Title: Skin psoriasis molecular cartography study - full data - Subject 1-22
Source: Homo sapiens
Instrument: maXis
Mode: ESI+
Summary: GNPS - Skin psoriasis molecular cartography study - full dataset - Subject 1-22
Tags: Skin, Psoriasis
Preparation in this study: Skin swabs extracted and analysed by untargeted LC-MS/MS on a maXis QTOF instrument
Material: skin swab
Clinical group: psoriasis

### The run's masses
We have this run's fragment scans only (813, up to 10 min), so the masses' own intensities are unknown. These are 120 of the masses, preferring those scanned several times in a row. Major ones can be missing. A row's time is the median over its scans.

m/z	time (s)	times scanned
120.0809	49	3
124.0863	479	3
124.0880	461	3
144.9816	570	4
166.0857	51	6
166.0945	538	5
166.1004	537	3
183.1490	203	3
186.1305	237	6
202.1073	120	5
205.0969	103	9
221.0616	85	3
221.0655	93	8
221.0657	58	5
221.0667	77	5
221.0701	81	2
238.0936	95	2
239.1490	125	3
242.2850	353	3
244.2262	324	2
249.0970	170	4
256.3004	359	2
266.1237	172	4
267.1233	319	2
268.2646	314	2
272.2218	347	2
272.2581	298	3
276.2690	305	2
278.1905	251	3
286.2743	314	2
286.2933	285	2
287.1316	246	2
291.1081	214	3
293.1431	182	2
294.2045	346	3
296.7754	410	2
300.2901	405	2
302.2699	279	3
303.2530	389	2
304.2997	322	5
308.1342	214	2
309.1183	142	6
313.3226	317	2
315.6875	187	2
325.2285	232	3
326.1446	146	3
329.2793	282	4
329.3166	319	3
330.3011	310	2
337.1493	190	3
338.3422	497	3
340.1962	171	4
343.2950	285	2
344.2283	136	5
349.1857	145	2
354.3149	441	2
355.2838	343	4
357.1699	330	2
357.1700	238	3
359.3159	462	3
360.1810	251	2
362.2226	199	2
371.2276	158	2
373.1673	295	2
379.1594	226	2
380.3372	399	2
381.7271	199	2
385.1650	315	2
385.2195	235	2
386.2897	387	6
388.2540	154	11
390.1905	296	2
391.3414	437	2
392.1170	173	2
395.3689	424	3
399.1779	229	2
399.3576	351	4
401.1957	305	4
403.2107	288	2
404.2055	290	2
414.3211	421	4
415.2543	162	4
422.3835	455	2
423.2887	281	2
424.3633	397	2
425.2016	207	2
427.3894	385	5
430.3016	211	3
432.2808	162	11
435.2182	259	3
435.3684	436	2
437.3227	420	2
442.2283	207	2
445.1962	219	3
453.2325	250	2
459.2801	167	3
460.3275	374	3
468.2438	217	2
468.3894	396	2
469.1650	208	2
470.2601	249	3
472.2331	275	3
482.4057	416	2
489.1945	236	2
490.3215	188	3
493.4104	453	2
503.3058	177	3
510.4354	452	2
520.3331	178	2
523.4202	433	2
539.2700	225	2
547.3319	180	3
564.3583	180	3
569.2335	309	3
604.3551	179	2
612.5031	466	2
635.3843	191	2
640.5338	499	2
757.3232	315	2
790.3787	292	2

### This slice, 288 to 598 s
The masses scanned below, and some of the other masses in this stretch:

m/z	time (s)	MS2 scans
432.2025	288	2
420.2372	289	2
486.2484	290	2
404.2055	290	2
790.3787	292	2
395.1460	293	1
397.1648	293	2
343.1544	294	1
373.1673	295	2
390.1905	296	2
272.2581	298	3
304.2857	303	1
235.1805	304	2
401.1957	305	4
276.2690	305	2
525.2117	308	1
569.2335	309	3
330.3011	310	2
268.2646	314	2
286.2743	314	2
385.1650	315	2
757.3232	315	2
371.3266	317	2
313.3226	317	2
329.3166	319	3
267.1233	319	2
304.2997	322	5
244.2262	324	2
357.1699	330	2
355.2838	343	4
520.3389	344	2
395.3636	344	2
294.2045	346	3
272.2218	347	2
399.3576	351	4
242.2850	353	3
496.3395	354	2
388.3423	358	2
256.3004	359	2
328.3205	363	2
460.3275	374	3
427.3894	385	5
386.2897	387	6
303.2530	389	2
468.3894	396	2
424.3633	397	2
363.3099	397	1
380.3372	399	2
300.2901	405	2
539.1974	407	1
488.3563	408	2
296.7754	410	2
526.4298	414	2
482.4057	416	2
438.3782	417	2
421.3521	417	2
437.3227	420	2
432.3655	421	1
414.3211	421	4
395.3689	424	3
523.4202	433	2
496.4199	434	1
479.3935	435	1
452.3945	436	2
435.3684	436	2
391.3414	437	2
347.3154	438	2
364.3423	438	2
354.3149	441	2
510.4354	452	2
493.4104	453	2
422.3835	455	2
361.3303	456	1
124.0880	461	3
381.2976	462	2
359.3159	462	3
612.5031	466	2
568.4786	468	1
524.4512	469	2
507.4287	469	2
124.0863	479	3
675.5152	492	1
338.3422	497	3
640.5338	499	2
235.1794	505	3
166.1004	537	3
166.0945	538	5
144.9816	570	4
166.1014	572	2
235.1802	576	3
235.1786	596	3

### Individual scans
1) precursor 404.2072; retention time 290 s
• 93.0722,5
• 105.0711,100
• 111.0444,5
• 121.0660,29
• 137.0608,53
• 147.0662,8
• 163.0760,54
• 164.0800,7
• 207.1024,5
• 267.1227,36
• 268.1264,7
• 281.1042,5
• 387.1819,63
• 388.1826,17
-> Likely formula C22H26O6 ([M+NH4]+, ion C22H30NO6+).
Peak formulas, by exact mass:
- 387.1819: C22H27O6+
- 281.1042: C14H17O6+
- 267.1227: C14H19O5+
- 207.1024: C12H15O3+
- 163.0760: C10H11O2+
- 147.0662: C6H11O4+
- 137.0608: C8H9O2+
- 121.0660: C8H9O+
- 111.0444: C6H7O2+
- 105.0711: C8H9+
Candidates for C22H26O6 [M+NH4]+, with the chance of each:
- 0.34 Cc1ccc(C2OC3COC(c4ccc(C)cc4)OC3C(C(O)CO)O2)cc1
- 0.05 Cc1ccc(C2OCC(C3OC(c4ccc(C)cc4)OC3C(O)CO)O2)cc1
- 0.04 Cc1ccc(C2OCC(C(O)C(O)C3COC(c4ccc(C)cc4)O3)O2)cc1
- 0.04 CC1(c2ccccc2)OC2COC(C)(c3ccccc3)OC2C(C(O)CO)O1
- 0.53 not listed

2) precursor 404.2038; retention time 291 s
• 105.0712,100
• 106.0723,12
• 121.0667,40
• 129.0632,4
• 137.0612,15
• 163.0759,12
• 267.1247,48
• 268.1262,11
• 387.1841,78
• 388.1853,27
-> Tentative composition C22H30NO6+. This scan alone may not settle the call.

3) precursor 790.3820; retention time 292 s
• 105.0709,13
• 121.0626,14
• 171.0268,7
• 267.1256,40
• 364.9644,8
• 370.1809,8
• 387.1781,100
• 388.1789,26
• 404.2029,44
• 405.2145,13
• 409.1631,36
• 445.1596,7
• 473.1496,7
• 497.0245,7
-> Appears at about the same time as scan 1, and the two masses fit one molecule, C22H26O6, as [M+NH4]+ there and [2M+NH4]+ here. So this ion is probably C44H56NO12+.
Peak formulas, by exact mass:
- 409.1631: C24H25O6+
- 404.2029: C29H26NO+
- 387.1781: C22H27O6+
- 370.1809: C25H24NO2+
- 267.1256: C17H17NO2+•
- 105.0709: C8H9+

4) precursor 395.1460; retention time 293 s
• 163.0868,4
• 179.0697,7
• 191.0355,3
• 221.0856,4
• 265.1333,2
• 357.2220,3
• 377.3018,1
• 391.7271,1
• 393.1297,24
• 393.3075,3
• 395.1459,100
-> Tentative composition C21H24NaO6+.

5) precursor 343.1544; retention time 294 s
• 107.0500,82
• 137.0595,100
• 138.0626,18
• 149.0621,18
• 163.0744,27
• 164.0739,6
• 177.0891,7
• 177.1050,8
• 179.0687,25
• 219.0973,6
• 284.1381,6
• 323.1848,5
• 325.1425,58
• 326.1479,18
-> Likely formula C20H22O5 ([M+H]+, ion C20H23O5+). This scan alone may not settle the call.
Peak formulas, by exact mass:
- 325.1425: C20H21O4+
- 163.0744: C10H11O2+
- 137.0595: C8H9O2+
- 107.0500: C7H7O+
Candidates for C20H22O5 [M+H]+, with the chance of each:
- 0.19 Tetrahydrodemethoxydiferuloylmethane, COc1cc(CCC(=O)CC(=O)CCc2ccc(O)cc2)ccc1O
- 0.03 COc1cc(CCC(=O)CC(=O)CCc2cccc(O)c2)ccc1O
- 0.03 COc1ccc(CC2COC(=O)C2Cc2cccc(O)c2)cc1OC
- 0.03 COc1cc(CCC(O)=CC(=O)CCc2ccc(O)cc2)ccc1O
- 0.72 not listed

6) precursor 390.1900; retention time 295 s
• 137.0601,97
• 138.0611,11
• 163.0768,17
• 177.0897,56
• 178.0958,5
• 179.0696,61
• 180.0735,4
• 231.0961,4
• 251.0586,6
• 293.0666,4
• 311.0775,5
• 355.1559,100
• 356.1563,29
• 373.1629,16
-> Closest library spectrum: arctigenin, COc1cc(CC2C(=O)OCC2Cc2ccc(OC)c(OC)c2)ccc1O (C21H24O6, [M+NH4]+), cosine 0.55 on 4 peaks; too weak to name it. No confident formula. Losses from the precursor: NH3 to 373.1629.

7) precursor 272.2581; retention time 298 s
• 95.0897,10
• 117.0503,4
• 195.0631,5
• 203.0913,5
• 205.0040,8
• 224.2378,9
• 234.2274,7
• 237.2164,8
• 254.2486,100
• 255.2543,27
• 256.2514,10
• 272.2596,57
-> Likely formula C16H33NO2 ([M+H]+, ion C16H34NO2+). This scan alone may not settle the call.
Peak formulas, by exact mass:
- 272.2596: precursor
- 254.2486: C16H32NO+
- 224.2378: C15H30N+

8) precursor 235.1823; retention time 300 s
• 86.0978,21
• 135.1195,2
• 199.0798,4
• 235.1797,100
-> Tentative composition C14H23N2O+. This scan alone may not settle the call.

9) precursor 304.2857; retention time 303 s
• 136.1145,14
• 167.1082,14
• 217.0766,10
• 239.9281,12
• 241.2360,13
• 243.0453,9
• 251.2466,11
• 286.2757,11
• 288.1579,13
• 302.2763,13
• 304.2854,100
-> Tentative composition C17H38NO3+. This scan alone may not settle the call.

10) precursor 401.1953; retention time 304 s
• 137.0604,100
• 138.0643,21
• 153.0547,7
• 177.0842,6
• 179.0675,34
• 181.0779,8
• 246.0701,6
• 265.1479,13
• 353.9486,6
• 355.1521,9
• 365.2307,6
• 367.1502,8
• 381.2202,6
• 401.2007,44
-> Likely formula C23H28O6 ([M+H]+, ion C23H29O6+).
Peak formulas, by exact mass:
- 401.2007: precursor
- 355.1521: C21H23O5+
- 153.0547: C8H9O3+
- 137.0604: C8H9O2+
Candidates for C23H28O6 [M+H]+, with the chance of each:
- 0.15 COc1cc(CCC(=O)C(C)(C)C(=O)CCc2ccc(O)c(OC)c2)ccc1O
- 0.06 COc1cc(CCC(=O)C=CCCc2ccc(OCCO)c(OC)c2)ccc1O
- 0.03 COc1cc(CCC=CC(=O)CCc2ccc(OCCO)c(OC)c2)ccc1O
- 0.76 not listed

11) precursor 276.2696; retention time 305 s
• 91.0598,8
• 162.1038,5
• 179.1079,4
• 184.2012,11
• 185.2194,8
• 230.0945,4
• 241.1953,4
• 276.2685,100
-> Tentative composition C19H34N+. This scan alone may not settle the call.

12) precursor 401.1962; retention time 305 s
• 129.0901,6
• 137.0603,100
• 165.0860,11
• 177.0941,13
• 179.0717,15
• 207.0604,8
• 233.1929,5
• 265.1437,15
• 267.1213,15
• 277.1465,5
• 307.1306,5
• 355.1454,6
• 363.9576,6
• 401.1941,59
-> Composition C23H29O6+; not identified further.
Peak formulas, by exact mass:
- 401.1941: precursor
- 267.1213: C14H19O5+
- 265.1437: C15H21O4+
- 179.0717: C10H11O3+
- 137.0603: C8H9O2+
- 129.0901: C7H13O2+
Candidates for C23H28O6 [M+H]+, with the chance of each:
- 0.16 CCOc1ccc(CCC(=O)CC(=O)CCc2ccc(O)c(OC)c2)cc1OC
- 0.03 COc1cc(CCC(=O)C(C)(C)C(=O)CCc2ccc(O)c(OC)c2)ccc1O
- 0.03 CCCOc1cc(CC2C(=O)OCC2Cc2ccc(OC)c(OC)c2)ccc1O
- 0.78 not listed

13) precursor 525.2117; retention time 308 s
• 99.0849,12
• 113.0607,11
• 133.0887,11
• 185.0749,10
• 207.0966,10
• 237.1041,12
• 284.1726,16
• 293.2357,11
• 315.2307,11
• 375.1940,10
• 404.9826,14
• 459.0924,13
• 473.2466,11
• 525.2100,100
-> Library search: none. No confident formula. Low-mass fragments fit 113.0607 C6H9O2+.

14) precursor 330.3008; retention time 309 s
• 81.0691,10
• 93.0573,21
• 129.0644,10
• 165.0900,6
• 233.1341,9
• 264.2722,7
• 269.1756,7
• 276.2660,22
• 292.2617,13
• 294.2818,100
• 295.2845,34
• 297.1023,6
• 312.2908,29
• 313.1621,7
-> Composition C19H40NO3+; not identified further. This scan alone may not settle the call.

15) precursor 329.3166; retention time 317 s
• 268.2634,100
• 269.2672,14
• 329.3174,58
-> Likely formula C19H40N2O2 ([M+H]+, ion C19H41N2O2+).
Peak formulas, by exact mass:
- 329.3174: precursor
- 268.2634: C17H34NO+
Candidates for C19H40N2O2 [M+H]+, with the chance of each:
- 0.46 N,N-dimethyl-3-(tetradecanoylamino)propan-1-amine oxide, CCCCCCCCCCCCCC(=O)NCCC[N+](C)(C)[O-]
- 0.54 not listed

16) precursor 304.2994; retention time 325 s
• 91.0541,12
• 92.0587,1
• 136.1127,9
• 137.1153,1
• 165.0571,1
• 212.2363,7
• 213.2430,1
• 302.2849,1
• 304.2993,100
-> Composition C21H38N+; not identified further.
Peak formulas, by exact mass:
- 304.2993: precursor
- 212.2363: C14H30N+
- 136.1127: C9H14N+
- 91.0541: C7H7+

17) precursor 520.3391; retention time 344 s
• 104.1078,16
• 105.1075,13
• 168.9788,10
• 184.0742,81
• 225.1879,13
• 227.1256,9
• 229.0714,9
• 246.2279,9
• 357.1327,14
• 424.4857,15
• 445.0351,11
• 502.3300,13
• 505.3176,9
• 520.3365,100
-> LPC 18:2, C26H50NO7P, [M+H]+; lysophosphatidylcholine by its class-specific fragments.
Peak formulas, by exact mass:
- 520.3365: precursor
- 502.3300: C26H49NO6P+
- 184.0742: C5H15NO4P+
- 104.1078: C5H14NO+

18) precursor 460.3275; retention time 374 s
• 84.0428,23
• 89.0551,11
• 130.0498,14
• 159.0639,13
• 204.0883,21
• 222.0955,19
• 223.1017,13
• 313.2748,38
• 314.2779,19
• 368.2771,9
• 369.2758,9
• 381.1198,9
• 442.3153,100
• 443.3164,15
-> Tentative composition C24H46NO7+.
Peak formulas, by exact mass:
- 442.3153: C24H44NO6+
- 368.2771: C21H38NO4+
- 313.2748: C19H37O3+
- 204.0883: C8H14NO5+
- 130.0498: C5H8NO3+

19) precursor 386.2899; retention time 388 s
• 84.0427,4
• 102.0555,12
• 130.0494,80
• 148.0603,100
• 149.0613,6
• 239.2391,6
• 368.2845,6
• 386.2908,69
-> Level 2: C21H39NO5 | [M+H]+ | O=C(O)CCC(NC(=O)CCCCCCCCCCCCCCC)C(=O)O Chain isomers are possible.
Peak formulas, by exact mass:
- 386.2908: precursor
- 239.2391: C16H31O+
- 148.0603: C5H10NO4+
- 130.0494: C5H8NO3+
- 102.0555: C4H8NO2+

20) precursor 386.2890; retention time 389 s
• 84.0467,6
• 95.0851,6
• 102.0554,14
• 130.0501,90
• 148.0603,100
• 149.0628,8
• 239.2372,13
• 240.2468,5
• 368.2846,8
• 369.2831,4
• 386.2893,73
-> Level 2: C21H39NO5 | [M+H]+ | CCCCCCCCCCCCCCCC(=O)NC(CCC(=O)O)C(=O)O Chain, branch and double-bond positions are not determined.
Peak formulas, by exact mass:
- 386.2893: precursor
- 239.2372: C16H31O+
- 148.0603: C5H10NO4+
- 130.0501: C5H8NO3+
- 102.0554: C4H8NO2+
- 95.0851: C7H11+

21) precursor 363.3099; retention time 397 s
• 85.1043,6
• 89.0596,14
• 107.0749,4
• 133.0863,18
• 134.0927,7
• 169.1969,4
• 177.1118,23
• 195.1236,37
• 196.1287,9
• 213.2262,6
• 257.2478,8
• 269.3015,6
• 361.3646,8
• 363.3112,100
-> Formula C20H42O5, ion [M+H]+. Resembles 3,6,9,12-Tetraoxatetracosan-1-ol (CCCCCCCCCCCCOCCOCCOCCOCCO) but not peak for peak; possibly an isomer. Branching and double-bond position are not determined by this spectrum.
Peak formulas, by exact mass:
- 363.3112: precursor
- 257.2478: C16H33O2+
- 195.1236: C8H19O5+

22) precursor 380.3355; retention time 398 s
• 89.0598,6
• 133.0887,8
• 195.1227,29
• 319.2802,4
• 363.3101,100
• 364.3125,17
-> Comes out with scan 21, and together they fit one molecule, C20H42O5, as [M+H]+ there and [M+NH4]+ here. [M+NH4]+ of C20H42O5; probably 3,6,9,12-Tetraoxatetracosan-1-ol, CCCCCCCCCCCCOCCOCCOCCOCCO or a near isomer.
Peak formulas, by exact mass:
- 363.3101: C20H43O5+
- 195.1227: C8H19O5+

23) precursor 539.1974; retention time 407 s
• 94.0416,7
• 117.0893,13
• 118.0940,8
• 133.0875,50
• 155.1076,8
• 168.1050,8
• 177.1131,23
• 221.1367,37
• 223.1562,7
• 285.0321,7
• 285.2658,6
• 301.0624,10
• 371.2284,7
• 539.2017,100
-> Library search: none. No confident formula. Low-mass fragments fit 155.1076 C9H15O2+.

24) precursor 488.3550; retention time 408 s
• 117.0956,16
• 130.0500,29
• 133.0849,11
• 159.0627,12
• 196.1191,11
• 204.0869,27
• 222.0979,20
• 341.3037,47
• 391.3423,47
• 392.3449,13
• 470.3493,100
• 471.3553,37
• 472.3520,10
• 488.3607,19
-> Tentative composition C26H50NO7+. This scan alone may not settle the call.
Peak formulas, by exact mass:
- 488.3607: precursor
- 470.3493: C26H48NO6+
- 391.3423: C22H47O5+
- 341.3037: C21H41O3+
- 222.0979: C8H16NO6+
- 204.0869: C8H14NO5+
- 196.1191: C7H18NO5+
- 130.0500: C5H8NO3+

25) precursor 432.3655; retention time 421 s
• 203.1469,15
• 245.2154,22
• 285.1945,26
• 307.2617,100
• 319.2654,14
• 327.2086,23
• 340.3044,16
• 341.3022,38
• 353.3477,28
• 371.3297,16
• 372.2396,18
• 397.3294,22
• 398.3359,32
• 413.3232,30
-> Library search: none. No confident formula. Losses from the precursor: H2O + NH3 to 397.3294, C3H9NO2 to 341.3022.

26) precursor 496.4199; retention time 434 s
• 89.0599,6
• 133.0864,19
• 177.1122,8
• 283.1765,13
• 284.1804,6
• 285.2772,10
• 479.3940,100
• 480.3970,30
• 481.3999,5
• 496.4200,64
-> Tentatively 3,6,9,12,15,18-Hexaoxadotriacontan-1-ol, CCCCCCCCCCCCCCOCCOCCOCCOCCOCCOCCO or a related isomer (C26H54O7, [M+NH4]+).
Peak formulas, by exact mass:
- 496.4200: precursor
- 479.3940: C26H55O7+
- 283.1765: C12H27O7+

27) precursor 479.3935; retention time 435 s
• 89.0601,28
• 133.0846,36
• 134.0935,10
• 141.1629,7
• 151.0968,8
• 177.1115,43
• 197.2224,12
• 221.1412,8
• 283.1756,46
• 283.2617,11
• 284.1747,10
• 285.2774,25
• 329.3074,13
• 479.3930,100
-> Elutes with scan 26, and together they fit one molecule, C26H54O7, as [M+NH4]+ there and [M+H]+ here. So this ion is probably C26H55O7+.
Peak formulas, by exact mass:
- 479.3930: precursor
- 329.3074: C20H41O3+
- 285.2774: C18H37O2+
- 283.1756: C12H27O7+
- 151.0968: C6H15O4+
- 141.1629: C10H21+
Candidates for C26H54O7 [M+H]+, with the chance of each:
- 0.47 3,6,9,12,15,18-Hexaoxadotriacontan-1-ol, CCCCCCCCCCCCCCOCCOCCOCCOCCOCCOCCO
- 0.53 not listed

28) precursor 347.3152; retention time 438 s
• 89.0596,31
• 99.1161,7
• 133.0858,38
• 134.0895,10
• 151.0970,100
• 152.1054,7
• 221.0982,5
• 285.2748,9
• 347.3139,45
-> [M+H]+ of C20H42O4; probably 2-[2-(2-tetradecoxyethoxy)ethoxy]ethanol, CCCCCCCCCCCCCCOCCOCCOCCO or a near isomer.
Peak formulas, by exact mass:
- 347.3139: precursor
- 151.0970: C6H15O4+
- 99.1161: C7H15+

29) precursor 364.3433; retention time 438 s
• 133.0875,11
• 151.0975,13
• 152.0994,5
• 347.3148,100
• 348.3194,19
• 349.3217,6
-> Appears at about the same time as scan 28, and together they fit one molecule, C20H42O4, as [M+H]+ there and [M+NH4]+ here. That would make the ion C20H46NO4+.
Peak formulas, by exact mass:
- 347.3148: C20H43O4+
- 151.0975: C6H15O4+
Candidates for C20H42O4 [M+NH4]+, with the chance of each:
- 0.47 2-[2-(2-tetradecoxyethoxy)ethoxy]ethanol, CCCCCCCCCCCCCCOCCOCCOCCO
- 0.53 not listed

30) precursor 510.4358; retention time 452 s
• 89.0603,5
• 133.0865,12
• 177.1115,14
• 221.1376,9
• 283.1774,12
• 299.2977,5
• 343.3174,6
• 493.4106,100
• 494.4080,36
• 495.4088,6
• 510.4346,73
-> Composition C27H60NO7+; not identified further.
Peak formulas, by exact mass:
- 510.4346: precursor
- 494.4080: C26H56NO7+
- 493.4106: C27H57O7+
- 283.1774: C12H27O7+

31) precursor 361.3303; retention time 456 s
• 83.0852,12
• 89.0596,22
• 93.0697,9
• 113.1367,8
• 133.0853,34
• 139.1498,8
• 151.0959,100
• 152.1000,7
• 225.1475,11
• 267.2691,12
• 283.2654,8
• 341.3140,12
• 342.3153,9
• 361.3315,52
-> Composition C21H45O4+; not identified further. Likely class: Organooxygen compounds.
Peak formulas, by exact mass:
- 361.3315: precursor
- 283.2654: C18H35O2+
- 267.2691: C18H35O+
- 151.0959: C6H15O4+
- 93.0697: C7H9+
- 83.0852: C6H11+

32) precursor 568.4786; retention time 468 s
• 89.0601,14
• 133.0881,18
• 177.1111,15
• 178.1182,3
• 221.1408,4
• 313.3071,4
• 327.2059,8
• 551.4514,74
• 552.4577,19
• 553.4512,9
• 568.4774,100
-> Composition C30H66NO8+; not identified further. Likely class: Organooxygen compounds.
Peak formulas, by exact mass:
- 568.4774: precursor
- 551.4514: C30H63O8+

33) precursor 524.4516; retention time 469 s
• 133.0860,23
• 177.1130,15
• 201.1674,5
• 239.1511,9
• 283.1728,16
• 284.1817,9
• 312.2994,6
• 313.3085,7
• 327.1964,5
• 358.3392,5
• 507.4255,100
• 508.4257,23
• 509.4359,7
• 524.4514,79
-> Likely formula C28H58O7 ([M+NH4]+, ion C28H62NO7+).
Peak formulas, by exact mass:
- 524.4514: precursor
- 507.4255: C28H59O7+
Candidates for C28H58O7 [M+NH4]+, with the chance of each:
- 0.52 CCCCCCCCCCCCCCCCOCCOCCOCCOCCOCCOCCO
- 0.48 not listed

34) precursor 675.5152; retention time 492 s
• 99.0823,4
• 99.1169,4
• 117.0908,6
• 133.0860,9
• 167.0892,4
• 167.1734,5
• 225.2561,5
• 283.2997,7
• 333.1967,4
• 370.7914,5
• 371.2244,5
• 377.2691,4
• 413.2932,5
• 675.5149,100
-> Tentative composition C39H72NaO7+. Another ion of the same compound would help confirm this.

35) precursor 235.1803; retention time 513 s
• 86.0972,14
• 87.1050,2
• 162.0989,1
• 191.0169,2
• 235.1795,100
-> Likely formula C14H22N2O ([M+H]+, ion C14H23N2O+).
Peak formulas, by exact mass:
- 235.1795: precursor
- 86.0972: C5H12N+

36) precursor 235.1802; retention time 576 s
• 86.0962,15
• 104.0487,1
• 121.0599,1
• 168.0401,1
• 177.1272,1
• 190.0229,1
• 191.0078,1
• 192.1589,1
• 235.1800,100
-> Likely formula C14H22N2O ([M+H]+, ion C14H23N2O+).
Peak formulas, by exact mass:
- 235.1800: precursor
- 177.1272: C12H17O+
- 104.0487: C7H6N+
- 86.0962: C5H12N+

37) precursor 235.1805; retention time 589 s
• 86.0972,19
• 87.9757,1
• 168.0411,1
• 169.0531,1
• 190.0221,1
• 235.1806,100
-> Likely formula C14H22N2O ([M+H]+, ion C14H23N2O+).
Peak formulas, by exact mass:
- 235.1806: precursor
- 86.0972: C5H12N+

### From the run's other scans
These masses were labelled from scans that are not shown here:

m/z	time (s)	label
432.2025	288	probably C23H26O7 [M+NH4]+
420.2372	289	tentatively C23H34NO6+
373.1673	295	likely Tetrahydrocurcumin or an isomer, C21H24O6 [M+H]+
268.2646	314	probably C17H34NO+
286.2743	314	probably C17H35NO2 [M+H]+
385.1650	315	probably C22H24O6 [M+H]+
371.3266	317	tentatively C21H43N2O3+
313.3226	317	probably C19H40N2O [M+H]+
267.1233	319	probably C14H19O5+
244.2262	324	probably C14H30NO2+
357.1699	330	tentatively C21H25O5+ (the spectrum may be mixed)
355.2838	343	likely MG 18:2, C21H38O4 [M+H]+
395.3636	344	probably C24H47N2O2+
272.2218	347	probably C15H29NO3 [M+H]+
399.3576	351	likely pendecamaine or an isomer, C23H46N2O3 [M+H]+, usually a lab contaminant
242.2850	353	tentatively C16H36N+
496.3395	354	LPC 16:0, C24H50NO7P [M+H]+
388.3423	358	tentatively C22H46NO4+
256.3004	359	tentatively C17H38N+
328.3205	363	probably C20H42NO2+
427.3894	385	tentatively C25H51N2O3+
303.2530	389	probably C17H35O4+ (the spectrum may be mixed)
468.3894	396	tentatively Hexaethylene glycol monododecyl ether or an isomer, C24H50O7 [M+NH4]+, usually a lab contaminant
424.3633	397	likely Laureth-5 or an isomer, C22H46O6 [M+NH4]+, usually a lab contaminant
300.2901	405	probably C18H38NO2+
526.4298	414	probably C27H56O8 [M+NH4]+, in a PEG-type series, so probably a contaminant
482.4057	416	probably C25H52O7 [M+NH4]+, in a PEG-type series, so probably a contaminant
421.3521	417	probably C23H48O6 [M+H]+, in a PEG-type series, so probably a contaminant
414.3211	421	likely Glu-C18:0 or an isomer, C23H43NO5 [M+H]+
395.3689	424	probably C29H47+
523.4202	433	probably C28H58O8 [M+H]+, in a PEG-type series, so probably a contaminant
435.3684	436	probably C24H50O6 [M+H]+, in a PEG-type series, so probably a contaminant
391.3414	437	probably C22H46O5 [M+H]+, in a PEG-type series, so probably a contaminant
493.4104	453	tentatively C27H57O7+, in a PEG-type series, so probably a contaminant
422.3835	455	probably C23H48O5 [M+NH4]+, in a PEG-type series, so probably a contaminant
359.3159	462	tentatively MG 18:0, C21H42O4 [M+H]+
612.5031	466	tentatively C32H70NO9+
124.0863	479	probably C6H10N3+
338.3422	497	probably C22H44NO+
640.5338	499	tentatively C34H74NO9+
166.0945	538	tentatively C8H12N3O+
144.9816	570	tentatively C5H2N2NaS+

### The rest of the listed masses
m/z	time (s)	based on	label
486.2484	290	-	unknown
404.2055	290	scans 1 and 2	probably C22H26O6 [M+NH4]+
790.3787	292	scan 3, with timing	probably [2M+NH4]+ of the molecule that gives 404.2055 (C22H26O6)
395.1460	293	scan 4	tentatively C21H24NaO6+
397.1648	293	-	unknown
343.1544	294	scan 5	probably C20H22O5 [M+H]+
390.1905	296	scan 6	unknown
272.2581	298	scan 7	probably C16H33NO2 [M+H]+
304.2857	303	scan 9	tentatively C17H38NO3+
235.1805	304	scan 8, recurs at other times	tentatively C14H23N2O+ (perhaps background, or a peak's tail)
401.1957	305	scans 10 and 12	probably C23H28O6 [M+H]+
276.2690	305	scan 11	tentatively C19H34N+
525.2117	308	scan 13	unknown
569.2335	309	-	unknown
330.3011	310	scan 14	probably C19H40NO3+
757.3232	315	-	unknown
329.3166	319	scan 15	probably C19H40N2O2 [M+H]+
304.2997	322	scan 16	C21H38N+
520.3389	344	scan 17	LPC 18:2, C26H50NO7P [M+H]+
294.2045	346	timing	probably [M+Na]+ of the molecule that gives 272.2218 (C15H29NO3)
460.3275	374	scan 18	tentatively C24H46NO7+
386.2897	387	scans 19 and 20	putatively CCCCCCCCCCCCCCCC(=O)NC(CCC(=O)O)C(=O)O or an isomer, C21H39NO5 [M+H]+
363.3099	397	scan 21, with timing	probably [M+H]+ of the molecule that gives 380.3372 (likely 3,6,9,12-Tetraoxatetracosan-1-ol or an isomer), usually a lab contaminant
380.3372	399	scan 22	likely 3,6,9,12-Tetraoxatetracosan-1-ol or an isomer, C20H42O5 [M+NH4]+, usually a lab contaminant
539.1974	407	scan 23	unknown
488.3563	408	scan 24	tentatively C26H50NO7+
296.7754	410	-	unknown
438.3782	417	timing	probably [M+NH4]+ of the molecule that gives 421.3521 (C23H48O6), in a PEG-type series, so probably a contaminant
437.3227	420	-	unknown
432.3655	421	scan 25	unknown
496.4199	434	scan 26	tentatively 3,6,9,12,15,18-Hexaoxadotriacontan-1-ol or an isomer, C26H54O7 [M+NH4]+, usually a lab contaminant
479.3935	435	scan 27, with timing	probably [M+H]+ of the molecule that gives 496.4199 (tentatively 3,6,9,12,15,18-Hexaoxadotriacontan-1-ol or an isomer), usually a lab contaminant
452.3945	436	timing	probably [M+NH4]+ of the molecule that gives 435.3684 (C24H50O6), in a PEG-type series, so probably a contaminant
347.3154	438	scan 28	likely 2-[2-(2-tetradecoxyethoxy)ethoxy]ethanol or an isomer, C20H42O4 [M+H]+, usually a lab contaminant
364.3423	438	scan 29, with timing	probably [M+NH4]+ of the molecule that gives 347.3154 (likely 2-[2-(2-tetradecoxyethoxy)ethoxy]ethanol or an isomer), usually a lab contaminant
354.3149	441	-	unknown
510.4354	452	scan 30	C27H60NO7+, in a PEG-type series, so probably a contaminant
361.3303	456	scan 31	C21H45O4+, in a PEG-type series, so probably a contaminant
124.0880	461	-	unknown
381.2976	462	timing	probably [M+Na]+ of the molecule that gives 359.3159 (tentatively MG 18:0)
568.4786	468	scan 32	C30H66NO8+
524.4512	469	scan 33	probably C28H58O7 [M+NH4]+
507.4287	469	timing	probably [M+H]+ of the molecule that gives 524.4512 (C28H58O7)
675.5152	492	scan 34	tentatively C39H72NaO7+
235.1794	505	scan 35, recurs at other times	probably C14H22N2O [M+H]+ (perhaps background, or a peak's tail)
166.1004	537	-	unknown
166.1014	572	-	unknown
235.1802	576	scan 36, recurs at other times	probably C14H22N2O [M+H]+ (perhaps background, or a peak's tail)
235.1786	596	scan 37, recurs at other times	probably C14H22N2O [M+H]+ (perhaps background, or a peak's tail)

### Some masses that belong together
- At 290 s, 2 masses probably come from one molecule, C22H26O6: 404.2055 [M+NH4]+ and 790.3787 [2M+NH4]+.
- At 347 s, 2 masses probably come from one molecule, C15H29NO3: 272.2218 [M+H]+ and 294.2045 [M+Na]+.
- At 399 s, 2 masses probably come from one molecule, likely 3,6,9,12-Tetraoxatetracosan-1-ol or an isomer (C20H42O5), usually a lab contaminant: 380.3372 [M+NH4]+ and 363.3099 [M+H]+.
- At 417 s, 2 masses probably come from one molecule, C23H48O6, in a PEG-type series, so probably a contaminant: 421.3521 [M+H]+ and 438.3782 [M+NH4]+.
- At 434 s, 2 masses probably come from one molecule, tentatively 3,6,9,12,15,18-Hexaoxadotriacontan-1-ol or an isomer (C26H54O7), usually a lab contaminant: 496.4199 [M+NH4]+ and 479.3935 [M+H]+.
- At 436 s, 2 masses probably come from one molecule, C24H50O6, in a PEG-type series, so probably a contaminant: 435.3684 [M+H]+ and 452.3945 [M+NH4]+.
- At 438 s, 2 masses probably come from one molecule, likely 2-[2-(2-tetradecoxyethoxy)ethoxy]ethanol or an isomer (C20H42O4), usually a lab contaminant: 347.3154 [M+H]+ and 364.3423 [M+NH4]+.
- At 462 s, 2 masses probably come from one molecule, tentatively MG 18:0 (C21H42O4): 359.3159 [M+H]+ and 381.2976 [M+Na]+.
- At 469 s, 2 masses probably come from one molecule, C28H58O7: 524.4512 [M+NH4]+ and 507.4287 [M+H]+.